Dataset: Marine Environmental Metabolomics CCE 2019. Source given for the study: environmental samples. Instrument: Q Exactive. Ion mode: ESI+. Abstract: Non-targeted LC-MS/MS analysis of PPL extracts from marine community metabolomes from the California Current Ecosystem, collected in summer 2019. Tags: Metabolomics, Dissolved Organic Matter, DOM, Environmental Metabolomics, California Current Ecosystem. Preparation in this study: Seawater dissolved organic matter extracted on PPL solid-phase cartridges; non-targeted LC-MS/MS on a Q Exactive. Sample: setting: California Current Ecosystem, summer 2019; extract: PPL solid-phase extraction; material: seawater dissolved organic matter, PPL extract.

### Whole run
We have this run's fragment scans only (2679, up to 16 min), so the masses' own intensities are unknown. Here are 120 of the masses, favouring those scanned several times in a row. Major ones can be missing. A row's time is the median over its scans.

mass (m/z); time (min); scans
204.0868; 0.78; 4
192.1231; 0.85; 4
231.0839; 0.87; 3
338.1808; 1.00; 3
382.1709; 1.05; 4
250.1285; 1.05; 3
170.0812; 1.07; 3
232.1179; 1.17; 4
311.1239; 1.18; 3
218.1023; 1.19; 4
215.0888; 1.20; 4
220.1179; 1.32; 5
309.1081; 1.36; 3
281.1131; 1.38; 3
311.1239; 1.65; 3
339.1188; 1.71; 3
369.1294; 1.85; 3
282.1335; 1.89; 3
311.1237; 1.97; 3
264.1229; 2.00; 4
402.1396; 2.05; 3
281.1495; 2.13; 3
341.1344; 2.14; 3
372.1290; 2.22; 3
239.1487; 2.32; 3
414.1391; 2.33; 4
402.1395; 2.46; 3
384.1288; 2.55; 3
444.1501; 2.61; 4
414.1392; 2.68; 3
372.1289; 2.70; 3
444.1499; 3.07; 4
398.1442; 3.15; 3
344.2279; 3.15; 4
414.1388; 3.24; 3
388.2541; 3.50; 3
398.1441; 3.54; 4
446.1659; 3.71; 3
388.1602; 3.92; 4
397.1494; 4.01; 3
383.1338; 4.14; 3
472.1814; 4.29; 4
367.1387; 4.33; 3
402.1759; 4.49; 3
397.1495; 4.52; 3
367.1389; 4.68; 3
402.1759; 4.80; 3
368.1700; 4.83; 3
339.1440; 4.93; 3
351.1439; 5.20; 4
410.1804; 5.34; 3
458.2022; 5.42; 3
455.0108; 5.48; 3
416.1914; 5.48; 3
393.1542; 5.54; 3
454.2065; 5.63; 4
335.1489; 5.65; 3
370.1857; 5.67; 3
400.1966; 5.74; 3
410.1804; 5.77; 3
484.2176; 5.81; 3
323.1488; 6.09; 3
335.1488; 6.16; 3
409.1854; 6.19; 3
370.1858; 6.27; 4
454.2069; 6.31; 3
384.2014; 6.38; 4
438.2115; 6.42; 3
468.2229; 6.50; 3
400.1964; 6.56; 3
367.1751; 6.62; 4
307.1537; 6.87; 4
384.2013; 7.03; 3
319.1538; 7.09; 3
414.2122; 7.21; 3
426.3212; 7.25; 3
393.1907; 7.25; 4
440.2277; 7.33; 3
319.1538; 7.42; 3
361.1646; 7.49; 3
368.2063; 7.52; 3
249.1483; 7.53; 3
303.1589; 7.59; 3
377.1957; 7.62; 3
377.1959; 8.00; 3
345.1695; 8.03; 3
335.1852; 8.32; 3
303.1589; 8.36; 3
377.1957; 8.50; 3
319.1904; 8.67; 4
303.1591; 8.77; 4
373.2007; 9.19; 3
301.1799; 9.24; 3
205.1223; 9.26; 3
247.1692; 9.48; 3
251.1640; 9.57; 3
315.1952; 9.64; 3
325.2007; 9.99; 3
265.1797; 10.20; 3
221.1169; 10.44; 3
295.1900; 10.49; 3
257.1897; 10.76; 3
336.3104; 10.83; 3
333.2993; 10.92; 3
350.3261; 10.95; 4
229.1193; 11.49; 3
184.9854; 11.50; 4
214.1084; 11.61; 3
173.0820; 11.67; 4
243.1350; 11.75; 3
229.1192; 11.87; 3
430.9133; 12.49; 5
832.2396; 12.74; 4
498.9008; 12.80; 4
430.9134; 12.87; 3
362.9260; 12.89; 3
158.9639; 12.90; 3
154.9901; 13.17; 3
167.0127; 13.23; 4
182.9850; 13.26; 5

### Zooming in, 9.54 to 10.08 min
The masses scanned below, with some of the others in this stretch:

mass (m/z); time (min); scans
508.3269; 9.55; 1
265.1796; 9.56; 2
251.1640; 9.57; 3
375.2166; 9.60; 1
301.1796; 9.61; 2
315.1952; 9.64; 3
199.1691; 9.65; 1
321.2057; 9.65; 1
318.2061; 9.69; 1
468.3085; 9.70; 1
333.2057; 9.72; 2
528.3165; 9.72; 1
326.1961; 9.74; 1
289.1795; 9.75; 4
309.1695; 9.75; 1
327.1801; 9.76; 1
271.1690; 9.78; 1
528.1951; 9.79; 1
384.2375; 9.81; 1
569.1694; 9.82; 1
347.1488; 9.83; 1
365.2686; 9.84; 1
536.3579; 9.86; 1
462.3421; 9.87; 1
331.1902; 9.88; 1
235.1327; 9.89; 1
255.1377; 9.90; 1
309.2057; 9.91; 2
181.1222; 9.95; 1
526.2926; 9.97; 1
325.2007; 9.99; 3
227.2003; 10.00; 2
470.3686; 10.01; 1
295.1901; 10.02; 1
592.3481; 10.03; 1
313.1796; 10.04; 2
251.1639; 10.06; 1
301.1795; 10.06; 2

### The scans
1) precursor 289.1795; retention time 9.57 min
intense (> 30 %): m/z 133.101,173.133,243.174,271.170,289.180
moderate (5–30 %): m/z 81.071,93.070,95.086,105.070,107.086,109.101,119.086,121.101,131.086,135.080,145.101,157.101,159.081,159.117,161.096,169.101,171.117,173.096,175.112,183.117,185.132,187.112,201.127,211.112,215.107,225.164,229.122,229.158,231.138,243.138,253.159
Composition C18H25O3+; not identified further.
Assigned peaks: 289.180: C18H25O3+ (precursor) | 271.170: C18H23O2+ (loss of H2O) | 253.159: C18H21O+ (loss of 2 H2O) | 243.174: C17H23O+ (loss of CH2O2) | 243.138: C16H19O2+ (loss of C2H6O) | 231.138: C15H19O2+ (loss of C3H6O) | 229.122: C15H17O2+ (loss of C3H8O) | 225.164: C17H21+ (loss of CH2O2 + H2O) | 215.107: C14H15O2+ (loss of C4H10O) | 211.112: C15H15O+ | 201.127: C14H17O+ (loss of C4H8O2) | 187.112: C13H15O+ | 185.132: C14H17+ | 183.117: C14H15+ | 175.112: C12H15O+ | 173.133: C13H17+ | 171.117: C13H15+ | 169.101: C13H13+ | 159.081: C11H11O+ | 135.080: C9H11O+ | 131.086: C10H11+ | 119.086: C9H11+ | 109.101: C8H13+ | 107.086: C8H11+ | 105.070: C8H9+ | 95.086: C7H11+ | 93.070: C7H9+ | 81.071: C6H9+

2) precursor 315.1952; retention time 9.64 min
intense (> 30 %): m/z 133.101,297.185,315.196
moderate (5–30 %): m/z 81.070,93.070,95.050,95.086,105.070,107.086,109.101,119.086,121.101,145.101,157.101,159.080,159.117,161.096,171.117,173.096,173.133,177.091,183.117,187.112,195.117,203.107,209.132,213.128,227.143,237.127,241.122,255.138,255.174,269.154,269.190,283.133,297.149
Composition C20H27O3+; not identified further.
Assigned peaks: 315.196: C20H27O3+ (precursor) | 297.185: C20H25O2+ (loss of H2O) | 269.190: C19H25O+ (loss of CH2O2) | 269.154: C18H21O2+ (loss of C2H6O) | 255.174: C18H23O+ (loss of C2H4O2) | 255.138: C17H19O2+ (loss of C3H8O) | 241.122: C16H17O2+ (loss of C4H10O) | 213.128: C15H17O+ | 209.132: C16H17+ | 203.107: C13H15O2+ | 195.117: C15H15+ | 187.112: C13H15O+ | 183.117: C14H15+ | 177.091: C11H13O2+ | 173.133: C13H17+ | 171.117: C13H15+ | 159.080: C11H11O+ | 119.086: C9H11+ | 109.101: C8H13+ | 107.086: C8H11+ | 105.070: C8H9+ | 95.086: C7H11+ | 95.050: C6H7O+ | 93.070: C7H9+ | 81.070: C6H9+

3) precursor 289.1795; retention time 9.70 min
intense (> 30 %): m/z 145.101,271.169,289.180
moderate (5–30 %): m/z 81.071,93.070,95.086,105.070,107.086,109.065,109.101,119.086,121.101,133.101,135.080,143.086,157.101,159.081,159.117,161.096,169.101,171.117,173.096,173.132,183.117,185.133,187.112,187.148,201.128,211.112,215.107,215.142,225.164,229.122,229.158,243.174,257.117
Composition C18H25O3+; not identified further.
Assigned peaks: 289.180: C18H25O3+ (precursor) | 271.169: C18H23O2+ (loss of H2O) | 243.174: C17H23O+ (loss of CH2O2) | 229.158: C16H21O+ (loss of C2H4O2) | 229.122: C15H17O2+ (loss of C3H8O) | 225.164: C17H21+ (loss of CH2O2 + H2O) | 215.107: C14H15O2+ (loss of C4H10O) | 211.112: C15H15O+ | 201.128: C14H17O+ (loss of C4H8O2) | 187.148: C14H19+ | 187.112: C13H15O+ | 185.133: C14H17+ | 183.117: C14H15+ | 173.132: C13H17+ | 171.117: C13H15+ | 169.101: C13H13+ | 159.081: C11H11O+ | 143.086: C11H11+ | 135.080: C9H11O+ | 119.086: C9H11+ | 109.101: C8H13+ | 109.065: C7H9O+ | 107.086: C8H11+ | 105.070: C8H9+ | 95.086: C7H11+ | 93.070: C7H9+ | 81.071: C6H9+

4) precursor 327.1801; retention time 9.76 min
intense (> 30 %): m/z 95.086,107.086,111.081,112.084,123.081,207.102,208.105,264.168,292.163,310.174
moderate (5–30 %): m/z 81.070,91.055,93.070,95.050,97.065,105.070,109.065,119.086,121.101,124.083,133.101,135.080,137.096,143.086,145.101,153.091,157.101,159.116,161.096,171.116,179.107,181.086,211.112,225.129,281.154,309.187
Best ion formula, uncertain: C17H27O6+.
Assigned peaks: 211.112: C15H15O+ | 207.102: C12H15O3+ | 181.086: C10H13O3+ | 179.107: C11H15O2+ | 171.116: C13H15+ | 153.091: C9H13O2+ | 143.086: C11H11+ | 137.096: C9H13O+ | 135.080: C9H11O+ | 123.081: C8H11O+ | 119.086: C9H11+ | 111.081: C7H11O+ | 109.065: C7H9O+ | 107.086: C8H11+ | 105.070: C8H9+ | 97.065: C6H9O+ | 95.086: C7H11+ | 95.050: C6H7O+ | 93.070: C7H9+ | 91.055: C7H7+ | 81.070: C6H9+

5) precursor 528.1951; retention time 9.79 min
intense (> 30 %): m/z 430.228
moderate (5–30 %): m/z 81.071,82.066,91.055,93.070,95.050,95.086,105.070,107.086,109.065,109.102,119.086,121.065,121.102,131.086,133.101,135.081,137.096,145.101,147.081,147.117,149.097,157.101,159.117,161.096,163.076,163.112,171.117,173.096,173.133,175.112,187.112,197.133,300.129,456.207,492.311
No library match. Tentative formulas, best first: C30H30N3O4S+, score 0.39. Small ions: 173.133 C13H17+, 171.117 C13H15+, 163.112 C11H15O+, 149.097 C10H13O+, 147.117 C11H15+, 137.096 C9H13O+, 135.081 C9H11O+, 131.086 C10H11+, 121.065 C8H9O+, 119.086 C9H11+, 109.102 C8H13+, 109.065 C7H9O+, 107.086 C8H11+, 105.070 C8H9+, 95.086 C7H11+, 95.050 C6H7O+, 93.070 C7H9+, 91.055 C7H7+, 81.071 C6H9+.

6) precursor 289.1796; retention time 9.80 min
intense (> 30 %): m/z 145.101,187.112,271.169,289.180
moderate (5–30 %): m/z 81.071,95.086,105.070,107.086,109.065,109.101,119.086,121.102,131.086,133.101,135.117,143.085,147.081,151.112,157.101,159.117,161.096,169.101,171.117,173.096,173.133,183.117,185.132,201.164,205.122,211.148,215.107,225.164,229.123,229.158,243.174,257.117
Composition C18H25O3+; not identified further.
Assigned peaks: 289.180: C18H25O3+ (precursor) | 271.169: C18H23O2+ (loss of H2O) | 243.174: C17H23O+ (loss of CH2O2) | 229.158: C16H21O+ (loss of C2H4O2) | 229.123: C15H17O2+ (loss of C3H8O) | 225.164: C17H21+ (loss of CH2O2 + H2O) | 215.107: C14H15O2+ (loss of C4H10O) | 211.148: C16H19+ (loss of C2H6O3) | 205.122: C13H17O2+ (loss of C5H8O) | 201.164: C15H21+ (loss of C3H4O3) | 187.112: C13H15O+ | 185.132: C14H17+ | 183.117: C14H15+ | 173.133: C13H17+ | 171.117: C13H15+ | 169.101: C13H13+ | 151.112: C10H15O+ | 147.081: C10H11O+ | 143.085: C11H11+ | 135.117: C10H15+ | 131.086: C10H11+ | 119.086: C9H11+ | 109.101: C8H13+ | 109.065: C7H9O+ | 107.086: C8H11+ | 105.070: C8H9+ | 95.086: C7H11+ | 81.071: C6H9+

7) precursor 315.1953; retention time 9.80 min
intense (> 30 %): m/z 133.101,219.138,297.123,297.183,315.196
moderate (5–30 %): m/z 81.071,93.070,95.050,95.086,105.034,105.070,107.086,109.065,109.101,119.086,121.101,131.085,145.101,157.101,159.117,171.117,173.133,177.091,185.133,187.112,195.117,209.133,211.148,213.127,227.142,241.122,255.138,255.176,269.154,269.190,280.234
Composition C20H27O3+; not identified further.
Assigned peaks: 315.196: C20H27O3+ (precursor) | 269.190: C19H25O+ (loss of CH2O2) | 269.154: C18H21O2+ (loss of C2H6O) | 255.176: C18H23O+ (loss of C2H4O2) | 255.138: C17H19O2+ (loss of C3H8O) | 219.138: C14H19O2+ (loss of C6H8O) | 213.127: C15H17O+ | 211.148: C16H19+ | 209.133: C16H17+ | 195.117: C15H15+ | 187.112: C13H15O+ | 185.133: C14H17+ | 177.091: C11H13O2+ | 173.133: C13H17+ | 171.117: C13H15+ | 131.085: C10H11+ | 119.086: C9H11+ | 109.101: C8H13+ | 109.065: C7H9O+ | 107.086: C8H11+ | 105.070: C8H9+ | 105.034: C7H5O+ | 95.086: C7H11+ | 95.050: C6H7O+ | 93.070: C7H9+ | 81.071: C6H9+

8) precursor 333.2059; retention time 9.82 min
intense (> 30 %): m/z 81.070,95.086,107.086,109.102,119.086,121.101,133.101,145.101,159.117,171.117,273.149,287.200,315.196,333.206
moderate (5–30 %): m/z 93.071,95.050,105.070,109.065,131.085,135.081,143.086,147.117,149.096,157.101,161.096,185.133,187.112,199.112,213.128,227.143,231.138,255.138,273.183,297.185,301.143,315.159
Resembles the [M+H-H2O]+ spectrum of 7-hydroxy-10-(hydroxymethyl)-4,8,11,15-tetramethylbicyclo[11.2.0]pentadeca-4,8,14-trien-6-one (CC1=CC(=O)C(O)C(C)=CC(CO)C(C)CC2C=C(C)C2CC1, m/z 301.2162); the precursor differs by +O2. Ion formula C20H29O4+. The formula is firmer than the structure.
Assigned peaks: 333.206: C20H29O4+ (precursor) | 315.196: C20H27O3+ (loss of H2O) | 297.185: C20H25O2+ (loss of 2 H2O) | 287.200: C19H27O2+ (loss of CH2O2) | 273.149: C17H21O3+ (loss of C3H8O) | 255.138: C17H19O2+ | 231.138: C15H19O2+ | 227.143: C16H19O+ | 213.128: C15H17O+ | 187.112: C13H15O+ | 185.133: C14H17+ | 171.117: C13H15+ | 147.117: C11H15+ | 143.086: C11H11+ | 135.081: C9H11O+ | 131.085: C10H11+ | 119.086: C9H11+ | 109.102: C8H13+ | 107.086: C8H11+ | 105.070: C8H9+ | 95.086: C7H11+ | 93.071: C7H9+ | 81.070: C6H9+

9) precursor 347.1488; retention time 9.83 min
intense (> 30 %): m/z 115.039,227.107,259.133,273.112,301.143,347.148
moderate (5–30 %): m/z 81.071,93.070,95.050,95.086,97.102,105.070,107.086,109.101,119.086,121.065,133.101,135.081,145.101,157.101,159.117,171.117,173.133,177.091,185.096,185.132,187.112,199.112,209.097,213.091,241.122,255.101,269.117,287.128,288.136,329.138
Ion C19H23O6+, likely [M+H]+ of C19H22O6; structure open.
Assigned peaks: 347.148: C19H23O6+ (precursor) | 301.143: C18H21O4+ (loss of CH2O2) | 288.136: C17H20O4+• | 287.128: C17H19O4+ (loss of C2H4O2) | 273.112: C16H17O4+ (loss of C3H6O2) | 269.117: C17H17O3+ (loss of C2H6O3) | 259.133: C16H19O3+ (loss of C3H4O3) | 255.101: C16H15O3+ (loss of C3H8O3) | 241.122: C16H17O2+ | 227.107: C15H15O2+ | 213.091: C14H13O2+ | 209.097: C15H13O+ | 199.112: C14H15O+ | 187.112: C13H15O+ | 185.132: C14H17+ | 185.096: C13H13O+ | 177.091: C11H13O2+ | 173.133: C13H17+ | 171.117: C13H15+ | 135.081: C9H11O+ | 121.065: C8H9O+ | 119.086: C9H11+ | 115.039: C5H7O3+ | 109.101: C8H13+ | 107.086: C8H11+ | 105.070: C8H9+ | 97.102: C7H13+ | 95.086: C7H11+ | 95.050: C6H7O+ | 93.070: C7H9+ | 81.071: C6H9+

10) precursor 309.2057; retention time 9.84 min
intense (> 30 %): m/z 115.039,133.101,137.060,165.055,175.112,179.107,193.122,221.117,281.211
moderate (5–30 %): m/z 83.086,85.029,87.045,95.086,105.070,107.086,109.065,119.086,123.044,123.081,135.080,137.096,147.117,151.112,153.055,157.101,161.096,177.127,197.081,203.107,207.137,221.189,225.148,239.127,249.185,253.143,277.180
Composition C18H29O4+; not identified further.
Assigned peaks: 281.211: C17H29O3+ (loss of CO) | 249.185: C16H25O2+ (loss of C2H4O2) | 221.117: C13H17O3+ (loss of C5H12O) | 197.081: C10H13O4+ | 193.122: C12H17O2+ | 179.107: C11H15O2+ | 177.127: C12H17O+ | 175.112: C12H15O+ | 165.055: C9H9O3+ | 153.055: C8H9O3+ | 151.112: C10H15O+ | 147.117: C11H15+ | 137.096: C9H13O+ | 137.060: C8H9O2+ | 135.080: C9H11O+ | 123.081: C8H11O+ | 123.044: C7H7O2+ | 119.086: C9H11+ | 115.039: C5H7O3+ | 109.065: C7H9O+ | 107.086: C8H11+ | 105.070: C8H9+ | 95.086: C7H11+ | 87.045: C4H7O2+ | 85.029: C4H5O2+ | 83.086: C6H11+

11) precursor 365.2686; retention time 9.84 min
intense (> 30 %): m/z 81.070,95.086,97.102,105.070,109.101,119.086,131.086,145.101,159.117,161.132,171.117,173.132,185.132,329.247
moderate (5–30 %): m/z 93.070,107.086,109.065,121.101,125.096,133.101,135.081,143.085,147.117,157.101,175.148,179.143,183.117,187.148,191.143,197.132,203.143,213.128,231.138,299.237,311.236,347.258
Ion C22H37O4+, likely [M+H]+ of C22H36O4; structure open.
Assigned peaks: 347.258: C22H35O3+ (loss of H2O) | 203.143: C14H19O+ | 197.132: C15H17+ | 191.143: C13H19O+ | 187.148: C14H19+ | 185.132: C14H17+ | 183.117: C14H15+ | 179.143: C12H19O+ | 175.148: C13H19+ | 173.132: C13H17+ | 171.117: C13H15+ | 161.132: C12H17+ | 147.117: C11H15+ | 143.085: C11H11+ | 135.081: C9H11O+ | 131.086: C10H11+ | 125.096: C8H13O+ | 119.086: C9H11+ | 109.101: C8H13+ | 109.065: C7H9O+ | 107.086: C8H11+ | 105.070: C8H9+ | 97.102: C7H13+ | 95.086: C7H11+ | 93.070: C7H9+ | 81.070: C6H9+

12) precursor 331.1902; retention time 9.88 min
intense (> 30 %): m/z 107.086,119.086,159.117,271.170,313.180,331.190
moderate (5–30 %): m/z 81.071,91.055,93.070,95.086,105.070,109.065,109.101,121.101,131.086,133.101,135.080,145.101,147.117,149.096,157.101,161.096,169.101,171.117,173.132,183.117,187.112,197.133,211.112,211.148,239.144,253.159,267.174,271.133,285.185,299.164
Composition C20H27O4+; not identified further.
Assigned peaks: 331.190: C20H27O4+ (precursor) | 313.180: C20H25O3+ (loss of H2O) | 299.164: C19H23O3+ (loss of CH4O) | 285.185: C19H25O2+ (loss of CH2O2) | 271.170: C18H23O2+ (loss of C2H4O2) | 271.133: C17H19O3+ (loss of C3H8O) | 267.174: C19H23O+ (loss of CH2O2 + H2O) | 253.159: C18H21O+ (loss of C2H6O3) | 239.144: C17H19O+ (loss of C3H8O3) | 211.148: C16H19+ | 211.112: C15H15O+ | 197.133: C15H17+ | 187.112: C13H15O+ | 183.117: C14H15+ | 173.132: C13H17+ | 171.117: C13H15+ | 169.101: C13H13+ | 149.096: C10H13O+ | 147.117: C11H15+ | 135.080: C9H11O+ | 131.086: C10H11+ | 119.086: C9H11+ | 109.101: C8H13+ | 109.065: C7H9O+ | 107.086: C8H11+ | 105.070: C8H9+ | 95.086: C7H11+ | 93.070: C7H9+ | 91.055: C7H7+ | 81.071: C6H9+

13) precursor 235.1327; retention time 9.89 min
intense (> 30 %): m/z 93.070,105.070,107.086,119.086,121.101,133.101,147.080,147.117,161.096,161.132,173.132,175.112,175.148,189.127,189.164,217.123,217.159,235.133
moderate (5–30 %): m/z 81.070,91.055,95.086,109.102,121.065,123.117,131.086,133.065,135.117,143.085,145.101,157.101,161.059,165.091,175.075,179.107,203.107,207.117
Ion C14H19O3+, likely [M+H]+ of C14H18O3; structure open.
Assigned peaks: 235.133: C14H19O3+ (precursor) | 217.123: C14H17O2+ (loss of H2O) | 203.107: C13H15O2+ (loss of CH4O) | 189.127: C13H17O+ (loss of CH2O2) | 179.107: C11H15O2+ (loss of C3H4O) | 175.112: C12H15O+ (loss of C2H4O2) | 175.075: C11H11O2+ (loss of C3H8O) | 173.132: C13H17+ (loss of CH2O3) | 165.091: C10H13O2+ (loss of C4H6O) | 161.132: C12H17+ (loss of C2H2O3) | 161.059: C10H9O2+ (loss of C4H10O) | 147.117: C11H15+ (loss of C3H4O3) | 147.080: C10H11O+ (loss of C4H8O2) | 143.085: C11H11+ (loss of C3H8O3) | 135.117: C10H15+ | 133.065: C9H9O+ | 131.086: C10H11+ | 123.117: C9H15+ | 121.065: C8H9O+ | 119.086: C9H11+ | 109.102: C8H13+ | 107.086: C8H11+ | 105.070: C8H9+ | 95.086: C7H11+ | 93.070: C7H9+ | 91.055: C7H7+ | 81.070: C6H9+

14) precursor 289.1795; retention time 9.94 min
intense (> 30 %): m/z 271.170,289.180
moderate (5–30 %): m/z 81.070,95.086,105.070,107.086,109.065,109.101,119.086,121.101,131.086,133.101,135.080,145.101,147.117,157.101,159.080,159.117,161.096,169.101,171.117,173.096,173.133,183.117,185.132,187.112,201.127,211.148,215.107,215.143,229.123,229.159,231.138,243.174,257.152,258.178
Composition C18H25O3+; not identified further.
Assigned peaks: 289.180: C18H25O3+ (precursor) | 271.170: C18H23O2+ (loss of H2O) | 243.174: C17H23O+ (loss of CH2O2) | 231.138: C15H19O2+ (loss of C3H6O) | 229.159: C16H21O+ (loss of C2H4O2) | 229.123: C15H17O2+ (loss of C3H8O) | 215.143: C15H19O+ (loss of C3H6O2) | 215.107: C14H15O2+ (loss of C4H10O) | 211.148: C16H19+ (loss of C2H6O3) | 201.127: C14H17O+ (loss of C4H8O2) | 187.112: C13H15O+ | 185.132: C14H17+ | 183.117: C14H15+ | 173.133: C13H17+ | 171.117: C13H15+ | 169.101: C13H13+ | 159.080: C11H11O+ | 147.117: C11H15+ | 135.080: C9H11O+ | 131.086: C10H11+ | 119.086: C9H11+ | 109.101: C8H13+ | 109.065: C7H9O+ | 107.086: C8H11+ | 105.070: C8H9+ | 95.086: C7H11+ | 81.070: C6H9+

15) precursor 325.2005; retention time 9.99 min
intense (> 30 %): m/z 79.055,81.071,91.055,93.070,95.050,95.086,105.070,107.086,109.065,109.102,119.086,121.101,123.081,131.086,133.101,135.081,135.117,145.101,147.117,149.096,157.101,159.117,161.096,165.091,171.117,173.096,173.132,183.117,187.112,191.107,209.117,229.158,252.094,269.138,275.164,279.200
Composition C18H29O5+; not identified further.
Assigned peaks: 275.164: C17H23O3+ | 209.117: C12H17O3+ | 191.107: C12H15O2+ | 173.132: C13H17+ | 171.117: C13H15+ | 165.091: C10H13O2+ | 149.096: C10H13O+ | 147.117: C11H15+ | 135.117: C10H15+ | 135.081: C9H11O+ | 131.086: C10H11+ | 123.081: C8H11O+ | 119.086: C9H11+ | 109.102: C8H13+ | 109.065: C7H9O+ | 107.086: C8H11+ | 105.070: C8H9+ | 95.086: C7H11+ | 95.050: C6H7O+ | 93.070: C7H9+ | 91.055: C7H7+ | 81.071: C6H9+ | 79.055: C6H7+

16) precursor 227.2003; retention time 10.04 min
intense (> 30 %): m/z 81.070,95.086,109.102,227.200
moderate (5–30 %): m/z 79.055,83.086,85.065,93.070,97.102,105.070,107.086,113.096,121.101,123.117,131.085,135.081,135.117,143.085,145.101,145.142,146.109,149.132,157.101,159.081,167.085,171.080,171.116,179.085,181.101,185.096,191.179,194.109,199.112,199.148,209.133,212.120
Composition C14H27O2+; not identified further.
Assigned peaks: 227.200: C14H27O2+ (precursor) | 191.179: C14H23+ (loss of 2 H2O) | 149.132: C11H17+ | 123.117: C9H15+ | 113.096: C7H13O+ | 109.102: C8H13+ | 107.086: C8H11+ | 105.070: C8H9+ | 97.102: C7H13+ | 95.086: C7H11+ | 93.070: C7H9+ | 85.065: C5H9O+ | 83.086: C6H11+ | 81.070: C6H9+ | 79.055: C6H7+

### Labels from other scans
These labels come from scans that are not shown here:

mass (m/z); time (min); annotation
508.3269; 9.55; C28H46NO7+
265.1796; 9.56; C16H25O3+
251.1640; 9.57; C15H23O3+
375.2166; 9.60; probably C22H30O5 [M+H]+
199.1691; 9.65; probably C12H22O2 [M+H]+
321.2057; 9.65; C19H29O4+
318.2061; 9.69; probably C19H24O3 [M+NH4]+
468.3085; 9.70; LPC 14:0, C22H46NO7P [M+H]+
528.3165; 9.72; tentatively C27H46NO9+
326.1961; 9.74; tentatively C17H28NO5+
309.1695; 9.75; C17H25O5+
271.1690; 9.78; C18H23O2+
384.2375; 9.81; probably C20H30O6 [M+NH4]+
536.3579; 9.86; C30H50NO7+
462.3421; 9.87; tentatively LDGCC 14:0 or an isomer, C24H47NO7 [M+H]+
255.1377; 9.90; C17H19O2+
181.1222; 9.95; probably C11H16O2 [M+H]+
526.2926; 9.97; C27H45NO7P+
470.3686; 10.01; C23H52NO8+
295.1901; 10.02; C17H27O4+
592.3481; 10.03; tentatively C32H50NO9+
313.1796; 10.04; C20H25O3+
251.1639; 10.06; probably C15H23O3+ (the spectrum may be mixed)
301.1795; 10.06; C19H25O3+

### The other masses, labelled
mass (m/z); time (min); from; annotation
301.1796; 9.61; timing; probably [M+H]+ of the molecule that gives 318.2061 (C19H24O3)
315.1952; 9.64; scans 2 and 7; C20H27O3+
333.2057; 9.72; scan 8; C20H29O4+
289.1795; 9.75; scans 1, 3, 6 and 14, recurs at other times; C18H25O3+ (perhaps background, or a peak's tail)
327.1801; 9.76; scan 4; tentatively C17H27O6+
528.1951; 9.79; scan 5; unknown
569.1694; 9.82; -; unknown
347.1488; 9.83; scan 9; probably C19H22O6 [M+H]+
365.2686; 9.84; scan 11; probably C22H36O4 [M+H]+
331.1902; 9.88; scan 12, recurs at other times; C20H27O4+ (perhaps background, or a peak's tail)
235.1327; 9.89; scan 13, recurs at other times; probably C14H18O3 [M+H]+ (perhaps background, or a peak's tail)
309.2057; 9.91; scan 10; C18H29O4+
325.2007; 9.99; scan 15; C18H29O5+
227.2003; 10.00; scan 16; C14H27O2+

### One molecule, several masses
- At 9.69 min, 2 masses probably come from one molecule, C19H24O3: 318.2061 [M+NH4]+ and 301.1796 [M+H]+.